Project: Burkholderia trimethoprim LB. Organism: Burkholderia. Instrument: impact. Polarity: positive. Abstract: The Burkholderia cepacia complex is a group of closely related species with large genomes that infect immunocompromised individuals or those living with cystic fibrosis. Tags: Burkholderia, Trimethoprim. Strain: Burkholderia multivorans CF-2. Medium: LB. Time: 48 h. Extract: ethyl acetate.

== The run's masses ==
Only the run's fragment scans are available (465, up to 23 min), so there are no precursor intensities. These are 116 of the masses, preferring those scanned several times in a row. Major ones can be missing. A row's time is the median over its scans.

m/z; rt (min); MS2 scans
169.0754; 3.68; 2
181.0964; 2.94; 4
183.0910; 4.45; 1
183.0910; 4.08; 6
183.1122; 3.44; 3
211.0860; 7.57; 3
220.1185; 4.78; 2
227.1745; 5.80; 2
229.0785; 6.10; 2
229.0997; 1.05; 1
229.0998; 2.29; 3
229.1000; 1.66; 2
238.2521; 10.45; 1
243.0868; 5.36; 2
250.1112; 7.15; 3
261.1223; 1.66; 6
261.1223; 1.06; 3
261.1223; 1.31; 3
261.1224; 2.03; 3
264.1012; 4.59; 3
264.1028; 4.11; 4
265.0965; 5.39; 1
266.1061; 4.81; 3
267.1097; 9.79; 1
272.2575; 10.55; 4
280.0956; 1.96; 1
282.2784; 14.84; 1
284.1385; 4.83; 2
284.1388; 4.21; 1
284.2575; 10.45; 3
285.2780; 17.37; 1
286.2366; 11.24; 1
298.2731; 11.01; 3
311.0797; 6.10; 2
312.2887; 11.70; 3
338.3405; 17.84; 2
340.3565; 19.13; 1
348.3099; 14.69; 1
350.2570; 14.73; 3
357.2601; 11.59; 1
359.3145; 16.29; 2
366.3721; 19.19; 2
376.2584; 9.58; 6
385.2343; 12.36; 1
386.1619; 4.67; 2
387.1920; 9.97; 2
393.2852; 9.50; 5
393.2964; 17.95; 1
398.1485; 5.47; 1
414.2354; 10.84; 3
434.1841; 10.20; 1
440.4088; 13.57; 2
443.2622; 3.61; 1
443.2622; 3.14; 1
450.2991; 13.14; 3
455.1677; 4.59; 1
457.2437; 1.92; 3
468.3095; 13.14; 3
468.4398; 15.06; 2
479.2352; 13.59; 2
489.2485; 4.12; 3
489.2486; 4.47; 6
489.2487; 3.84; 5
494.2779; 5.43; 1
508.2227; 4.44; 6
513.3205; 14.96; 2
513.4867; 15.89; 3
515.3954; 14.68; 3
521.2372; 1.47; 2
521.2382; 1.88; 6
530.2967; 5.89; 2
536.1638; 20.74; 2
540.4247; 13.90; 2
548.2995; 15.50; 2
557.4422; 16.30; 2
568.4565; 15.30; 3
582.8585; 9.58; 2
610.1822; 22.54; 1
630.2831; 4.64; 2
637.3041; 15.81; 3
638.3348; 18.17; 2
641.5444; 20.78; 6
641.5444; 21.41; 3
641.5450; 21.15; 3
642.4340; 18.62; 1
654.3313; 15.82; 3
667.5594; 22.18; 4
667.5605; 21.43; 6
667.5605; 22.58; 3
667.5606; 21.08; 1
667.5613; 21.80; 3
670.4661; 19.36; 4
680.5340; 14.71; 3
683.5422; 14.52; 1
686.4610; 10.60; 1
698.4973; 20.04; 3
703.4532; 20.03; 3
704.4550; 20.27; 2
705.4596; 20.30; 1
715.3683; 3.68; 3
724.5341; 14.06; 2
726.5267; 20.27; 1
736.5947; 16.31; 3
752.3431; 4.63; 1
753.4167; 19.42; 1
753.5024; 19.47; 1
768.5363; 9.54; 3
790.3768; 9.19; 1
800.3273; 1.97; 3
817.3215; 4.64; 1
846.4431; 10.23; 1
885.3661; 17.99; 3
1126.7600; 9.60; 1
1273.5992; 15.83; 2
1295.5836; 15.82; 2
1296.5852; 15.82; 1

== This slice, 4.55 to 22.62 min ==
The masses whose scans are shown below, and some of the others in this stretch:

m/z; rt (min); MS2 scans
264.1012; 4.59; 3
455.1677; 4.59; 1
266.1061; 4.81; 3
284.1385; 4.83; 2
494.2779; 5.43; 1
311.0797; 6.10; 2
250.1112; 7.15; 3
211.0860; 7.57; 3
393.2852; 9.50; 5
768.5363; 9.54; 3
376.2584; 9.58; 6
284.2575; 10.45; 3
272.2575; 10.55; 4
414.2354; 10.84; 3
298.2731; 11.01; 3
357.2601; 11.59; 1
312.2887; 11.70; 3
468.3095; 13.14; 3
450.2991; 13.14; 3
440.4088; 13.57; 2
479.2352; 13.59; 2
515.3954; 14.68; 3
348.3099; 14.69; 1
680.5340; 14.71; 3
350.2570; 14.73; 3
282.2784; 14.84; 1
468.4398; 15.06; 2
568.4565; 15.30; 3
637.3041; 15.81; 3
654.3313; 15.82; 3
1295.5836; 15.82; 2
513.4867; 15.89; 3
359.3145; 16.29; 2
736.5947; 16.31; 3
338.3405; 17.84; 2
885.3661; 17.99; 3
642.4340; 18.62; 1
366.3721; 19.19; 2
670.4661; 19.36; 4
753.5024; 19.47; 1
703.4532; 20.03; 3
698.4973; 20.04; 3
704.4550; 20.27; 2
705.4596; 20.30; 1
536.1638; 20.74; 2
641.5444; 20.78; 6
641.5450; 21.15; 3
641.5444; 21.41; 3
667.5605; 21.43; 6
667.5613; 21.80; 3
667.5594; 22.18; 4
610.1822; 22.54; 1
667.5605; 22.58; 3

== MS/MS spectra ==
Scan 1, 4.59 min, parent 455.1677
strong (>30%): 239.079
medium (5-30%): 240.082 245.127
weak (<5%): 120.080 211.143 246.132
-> Best ion formula, uncertain: C24H24N4NaO4+. (p = 0.58).
Peak formulas, by exact mass:
- 239.079: C12H12N2NaO2+
- 245.127: C14H17N2O2+

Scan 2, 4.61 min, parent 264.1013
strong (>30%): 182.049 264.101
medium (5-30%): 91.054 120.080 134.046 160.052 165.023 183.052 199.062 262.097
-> Fragments with one fitting formula: 134.046 C5H4N5+, 91.054 C7H7+.

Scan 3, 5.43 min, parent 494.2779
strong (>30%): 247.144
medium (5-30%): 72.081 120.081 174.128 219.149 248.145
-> Fragments with one fitting formula: 174.128 C12H16N+, 120.081 C8H10N+.

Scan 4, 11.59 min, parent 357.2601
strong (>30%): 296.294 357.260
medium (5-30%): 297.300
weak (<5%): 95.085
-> The ion is C18H38NaO5+. This ion alone may not settle the call.

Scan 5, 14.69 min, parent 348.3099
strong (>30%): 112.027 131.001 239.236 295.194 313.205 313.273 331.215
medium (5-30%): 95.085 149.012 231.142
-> The ion is C19H42NO4+. Some main peaks are unassigned, so the spectrum may be mixed.

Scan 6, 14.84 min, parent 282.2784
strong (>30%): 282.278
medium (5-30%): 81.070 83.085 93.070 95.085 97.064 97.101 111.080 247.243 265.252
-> C18H36NO+; most likely C18H35NO as [M+H]+. No structure assigned. (p = 0.77). Likely class: Fatty Acyls.
Peak formulas, by exact mass:
- 81.070: C6H9+
- 83.085: C6H11+
- 93.070: C7H9+
- 95.085: C7H11+
- 97.064: C6H9O+
- 97.101: C7H13+
- 111.080: C7H11O+
- 247.243: C18H31+ (H2O + NH3 lost)
- 265.252: C18H33O+ (NH3 lost)
- 282.278: C18H36NO+ precursor

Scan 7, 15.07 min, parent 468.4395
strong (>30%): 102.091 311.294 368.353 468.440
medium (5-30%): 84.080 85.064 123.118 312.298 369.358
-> [M+H]+ of C29H57NO3; a weak lead is CCCCCCCCCCCCCCCCCC(=O)OCCN1C(C)(C)CC(O)CC1(C)C or something close to it. (p = 0.60). Likely class: Fatty Acyls.
Peak formulas, by exact mass:
- 84.080: C5H10N+
- 85.064: C5H9O+
- 102.091: C5H12NO+
- 123.118: C9H15+
- 311.294: C20H39O2+
- 468.440: C29H58NO3+ precursor

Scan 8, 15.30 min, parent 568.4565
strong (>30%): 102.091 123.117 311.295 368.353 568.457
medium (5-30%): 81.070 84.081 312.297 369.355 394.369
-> C33H62NO6+; most likely C33H61NO6 as [M+H]+. No structure assigned. (p = 0.97). Likely class: Fatty Acyls.
Peak formulas, by exact mass:
- 81.070: C6H9+
- 84.081: C5H10N+
- 102.091: C5H12NO+
- 123.117: C9H15+
- 311.295: C20H39O2+
- 568.457: C33H62NO6+ precursor
Chance of each structure for C33H61NO6 [M+H]+:
- 22% CCCCCCCCCCCCCCCCCC(=O)OCCN1C(C)(C)CC(OC(=O)CCC(=O)O)CC1(C)C (in silico)
- 78% not listed

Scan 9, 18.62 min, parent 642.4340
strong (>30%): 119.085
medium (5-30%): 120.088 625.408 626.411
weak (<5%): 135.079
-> Mass differences fit NH3 to 625.408. Tentative formulas, best first: C38H60NO7+, score 0.81. If C38H60NO7+: assigned ions: 625.408 C38H57O7+, 135.079 C9H11O+, 119.085 C9H11+.

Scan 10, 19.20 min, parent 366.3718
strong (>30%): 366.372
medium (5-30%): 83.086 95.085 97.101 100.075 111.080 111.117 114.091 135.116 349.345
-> C24H48NO+; most likely C24H47NO as [M+H]+. No structure assigned. (p = 0.92). Likely class: Fatty Acyls.
Peak formulas, by exact mass:
- 83.086: C6H11+
- 95.085: C7H11+
- 97.101: C7H13+
- 100.075: C5H10NO+
- 111.080: C7H11O+
- 111.117: C8H15+
- 114.091: C6H12NO+
- 135.116: C10H15+
- 349.345: C24H45O+ (NH3 lost)
- 366.372: C24H48NO+ precursor

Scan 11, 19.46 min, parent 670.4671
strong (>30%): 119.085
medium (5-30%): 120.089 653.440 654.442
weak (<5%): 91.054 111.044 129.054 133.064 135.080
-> Best ion formula, uncertain: C40H64NO7+. (p = 0.77).
Peak formulas, by exact mass:
- 119.085: C9H11+
- 653.440: C40H61O7+ (NH3 lost)

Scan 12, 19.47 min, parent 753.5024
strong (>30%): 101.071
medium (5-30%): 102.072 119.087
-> Best ion formula, uncertain: C40H75NaO9P+. This ion alone may not settle the call. Some main peaks are unassigned, so the spectrum may be mixed.

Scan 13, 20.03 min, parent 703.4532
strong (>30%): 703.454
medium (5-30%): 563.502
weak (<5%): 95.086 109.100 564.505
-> Best ion formula, uncertain: C42H64NaO7+. This ion alone may not settle the call.

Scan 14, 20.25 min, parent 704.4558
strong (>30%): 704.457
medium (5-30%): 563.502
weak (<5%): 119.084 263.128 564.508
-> Best ion formula, uncertain: C42H64NaO7+. The selected precursor is its M+1 isotope peak.

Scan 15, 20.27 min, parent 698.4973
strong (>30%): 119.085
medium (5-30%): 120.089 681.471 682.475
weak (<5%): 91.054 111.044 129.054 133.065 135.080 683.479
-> C42H68NO7+; most likely C42H64O7 as [M+NH4]+. No structure assigned. (p = 0.72).
Peak formulas, by exact mass:
- 119.085: C9H11+
- 129.054: C6H9O3+
- 681.471: C42H65O7+ (NH3 lost)
Chance of each structure for C42H64O7 [M+NH4]+:
- 33% CCCCCCCCCCCCCCCCCC(=O)OCC(O)C1OC(c2ccc(C)c(C)c2)OC2COC(c3ccc(C)c(C)c3)OC21
- 67% not listed

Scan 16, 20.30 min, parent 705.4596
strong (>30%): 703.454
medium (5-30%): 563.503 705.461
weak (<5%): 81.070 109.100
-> Best ion formula, uncertain: C42H64NaO7+. The selected precursor is its M+2 isotope peak. (p = 0.55)

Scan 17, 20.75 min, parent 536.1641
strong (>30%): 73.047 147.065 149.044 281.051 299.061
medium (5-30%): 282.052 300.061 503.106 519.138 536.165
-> Mass differences fit NH3 to 519.138. Fragments with one fitting formula: 149.044 C5H9O5+, 147.065 C6H11O4+.

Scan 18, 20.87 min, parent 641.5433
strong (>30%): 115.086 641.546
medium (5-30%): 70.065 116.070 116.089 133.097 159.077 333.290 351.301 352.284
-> C37H73N2O6+; most likely C37H72N2O6 as [M+H]+. No structure assigned. (p = 0.84).
Peak formulas, by exact mass:
- 70.065: C4H8N+
- 115.086: C5H11N2O+
- 116.070: C5H10NO2+
- 133.097: C5H13N2O2+
- 159.077: C6H11N2O3+
- 333.290: C21H37N2O+
- 352.284: C21H38NO3+
- 641.546: C37H73N2O6+ precursor

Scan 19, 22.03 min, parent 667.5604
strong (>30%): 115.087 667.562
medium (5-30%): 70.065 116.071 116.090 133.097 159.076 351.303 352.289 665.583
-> C39H75N2O6+; most likely C39H74N2O6 as [M+H]+. No structure assigned. (p = 0.87). Likely class: Carboxylic acids and derivatives.
Peak formulas, by exact mass:
- 70.065: C4H8N+
- 115.087: C5H11N2O+
- 116.071: C5H10NO2+
- 133.097: C5H13N2O2+
- 159.076: C6H11N2O3+
- 667.562: C39H75N2O6+ precursor
Chance of each structure for C39H74N2O6 [M+H]+:
- 11% CCCCCCC=CCCCCCCCC(O)CC(=O)OC(CCCCCCCCCCCCC)CC(=O)NC(CCCN)C(=O)O (in silico)
- 89% not listed

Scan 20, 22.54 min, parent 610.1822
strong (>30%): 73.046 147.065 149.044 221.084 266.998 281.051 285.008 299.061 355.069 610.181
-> Fragments with one fitting formula: 149.044 C5H9O5+, 147.065 C6H11O4+.

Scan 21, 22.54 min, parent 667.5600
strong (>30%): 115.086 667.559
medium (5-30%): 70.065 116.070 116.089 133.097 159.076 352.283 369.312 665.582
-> C39H75N2O6+; most likely C39H74N2O6 as [M+H]+. No structure assigned. (p = 0.86).
Peak formulas, by exact mass:
- 70.065: C4H8N+
- 115.086: C5H11N2O+
- 116.070: C5H10NO2+
- 133.097: C5H13N2O2+
- 159.076: C6H11N2O3+
- 667.559: C39H75N2O6+ precursor
Chance of each structure for C39H74N2O6 [M+H]+:
- 11% CCCCCCC=CCCCCCCCC(O)CC(=O)OC(CCCCCCCCCCCCC)CC(=O)NC(CCCN)C(=O)O (in silico)
- 89% not listed

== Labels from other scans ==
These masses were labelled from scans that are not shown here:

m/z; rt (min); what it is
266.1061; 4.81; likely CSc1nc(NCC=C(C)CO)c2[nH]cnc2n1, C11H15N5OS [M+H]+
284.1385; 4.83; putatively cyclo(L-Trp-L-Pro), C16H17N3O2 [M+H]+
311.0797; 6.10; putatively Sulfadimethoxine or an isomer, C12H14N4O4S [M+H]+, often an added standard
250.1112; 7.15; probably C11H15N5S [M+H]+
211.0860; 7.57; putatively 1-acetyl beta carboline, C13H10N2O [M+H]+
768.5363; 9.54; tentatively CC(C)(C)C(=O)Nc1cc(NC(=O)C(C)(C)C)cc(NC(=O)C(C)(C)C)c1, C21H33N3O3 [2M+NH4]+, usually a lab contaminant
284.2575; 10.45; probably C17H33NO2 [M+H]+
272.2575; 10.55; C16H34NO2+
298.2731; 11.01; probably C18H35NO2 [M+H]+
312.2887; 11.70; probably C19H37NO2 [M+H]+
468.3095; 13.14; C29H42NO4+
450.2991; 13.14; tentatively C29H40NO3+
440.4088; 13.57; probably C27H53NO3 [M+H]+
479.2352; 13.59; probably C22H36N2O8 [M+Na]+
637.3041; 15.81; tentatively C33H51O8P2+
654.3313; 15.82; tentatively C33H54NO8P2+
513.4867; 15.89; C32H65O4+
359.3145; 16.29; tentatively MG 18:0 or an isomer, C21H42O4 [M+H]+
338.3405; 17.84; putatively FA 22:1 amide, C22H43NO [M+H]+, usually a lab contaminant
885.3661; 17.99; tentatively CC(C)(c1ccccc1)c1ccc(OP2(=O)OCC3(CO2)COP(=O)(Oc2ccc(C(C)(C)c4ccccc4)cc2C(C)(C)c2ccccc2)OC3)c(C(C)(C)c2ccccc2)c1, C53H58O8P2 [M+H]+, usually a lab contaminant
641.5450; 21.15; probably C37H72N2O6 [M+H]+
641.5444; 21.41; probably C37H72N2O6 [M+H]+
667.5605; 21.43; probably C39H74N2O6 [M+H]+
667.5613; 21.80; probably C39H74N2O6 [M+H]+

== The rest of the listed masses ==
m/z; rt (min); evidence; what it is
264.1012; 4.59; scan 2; unassigned
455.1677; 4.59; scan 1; tentatively C24H24N4NaO4+
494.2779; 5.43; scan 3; unassigned
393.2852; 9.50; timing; probably [M+NH4]+ of the molecule that gives 768.5363 (C21H33N3O3), usually a lab contaminant
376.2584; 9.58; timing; probably [M+H]+ of the molecule that gives 768.5363 (C21H33N3O3), usually a lab contaminant
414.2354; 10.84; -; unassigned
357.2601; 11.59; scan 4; probably C18H38NaO5+
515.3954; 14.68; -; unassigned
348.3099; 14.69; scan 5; probably C19H42NO4+ (the spectrum may be mixed)
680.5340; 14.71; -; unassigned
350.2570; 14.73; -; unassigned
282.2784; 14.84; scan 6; probably C18H35NO [M+H]+
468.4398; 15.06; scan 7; tentatively CCCCCCCCCCCCCCCCCC(=O)OCCN1C(C)(C)CC(O)CC1(C)C or an isomer, C29H57NO3 [M+H]+, usually a lab contaminant
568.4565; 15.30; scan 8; probably C33H61NO6 [M+H]+
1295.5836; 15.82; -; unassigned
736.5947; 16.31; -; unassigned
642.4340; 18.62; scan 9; unassigned
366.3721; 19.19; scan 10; probably C24H47NO [M+H]+
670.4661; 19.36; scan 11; tentatively C40H64NO7+
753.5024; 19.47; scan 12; tentatively C40H75NaO9P+ (the spectrum may be mixed)
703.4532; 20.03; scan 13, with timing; probably [M+Na]+ of the molecule that gives 698.4973 (C42H64O7)
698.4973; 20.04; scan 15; probably C42H64O7 [M+NH4]+
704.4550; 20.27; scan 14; perhaps an isotope peak of C42H64NaO7+
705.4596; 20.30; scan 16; perhaps an isotope peak of C42H64NaO7+
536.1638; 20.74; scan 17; unassigned
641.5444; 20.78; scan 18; probably C37H72N2O6 [M+H]+
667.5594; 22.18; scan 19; probably C39H74N2O6 [M+H]+
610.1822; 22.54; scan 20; unassigned
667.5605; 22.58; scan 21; probably C39H74N2O6 [M+H]+

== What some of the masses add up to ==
- At 9.54 min, 3 masses probably come from one molecule, tentatively CC(C)(C)C(=O)Nc1cc(NC(=O)C(C)(C)C)cc(NC(=O)C(C)(C)C)c1 (C21H33N3O3), usually a lab contaminant: 768.5363 [2M+NH4]+, 376.2584 [M+H]+ and 393.2852 [M+NH4]+.
- At 20.04 min, 2 masses probably come from one molecule, C42H64O7: 698.4973 [M+NH4]+ and 703.4532 [M+Na]+.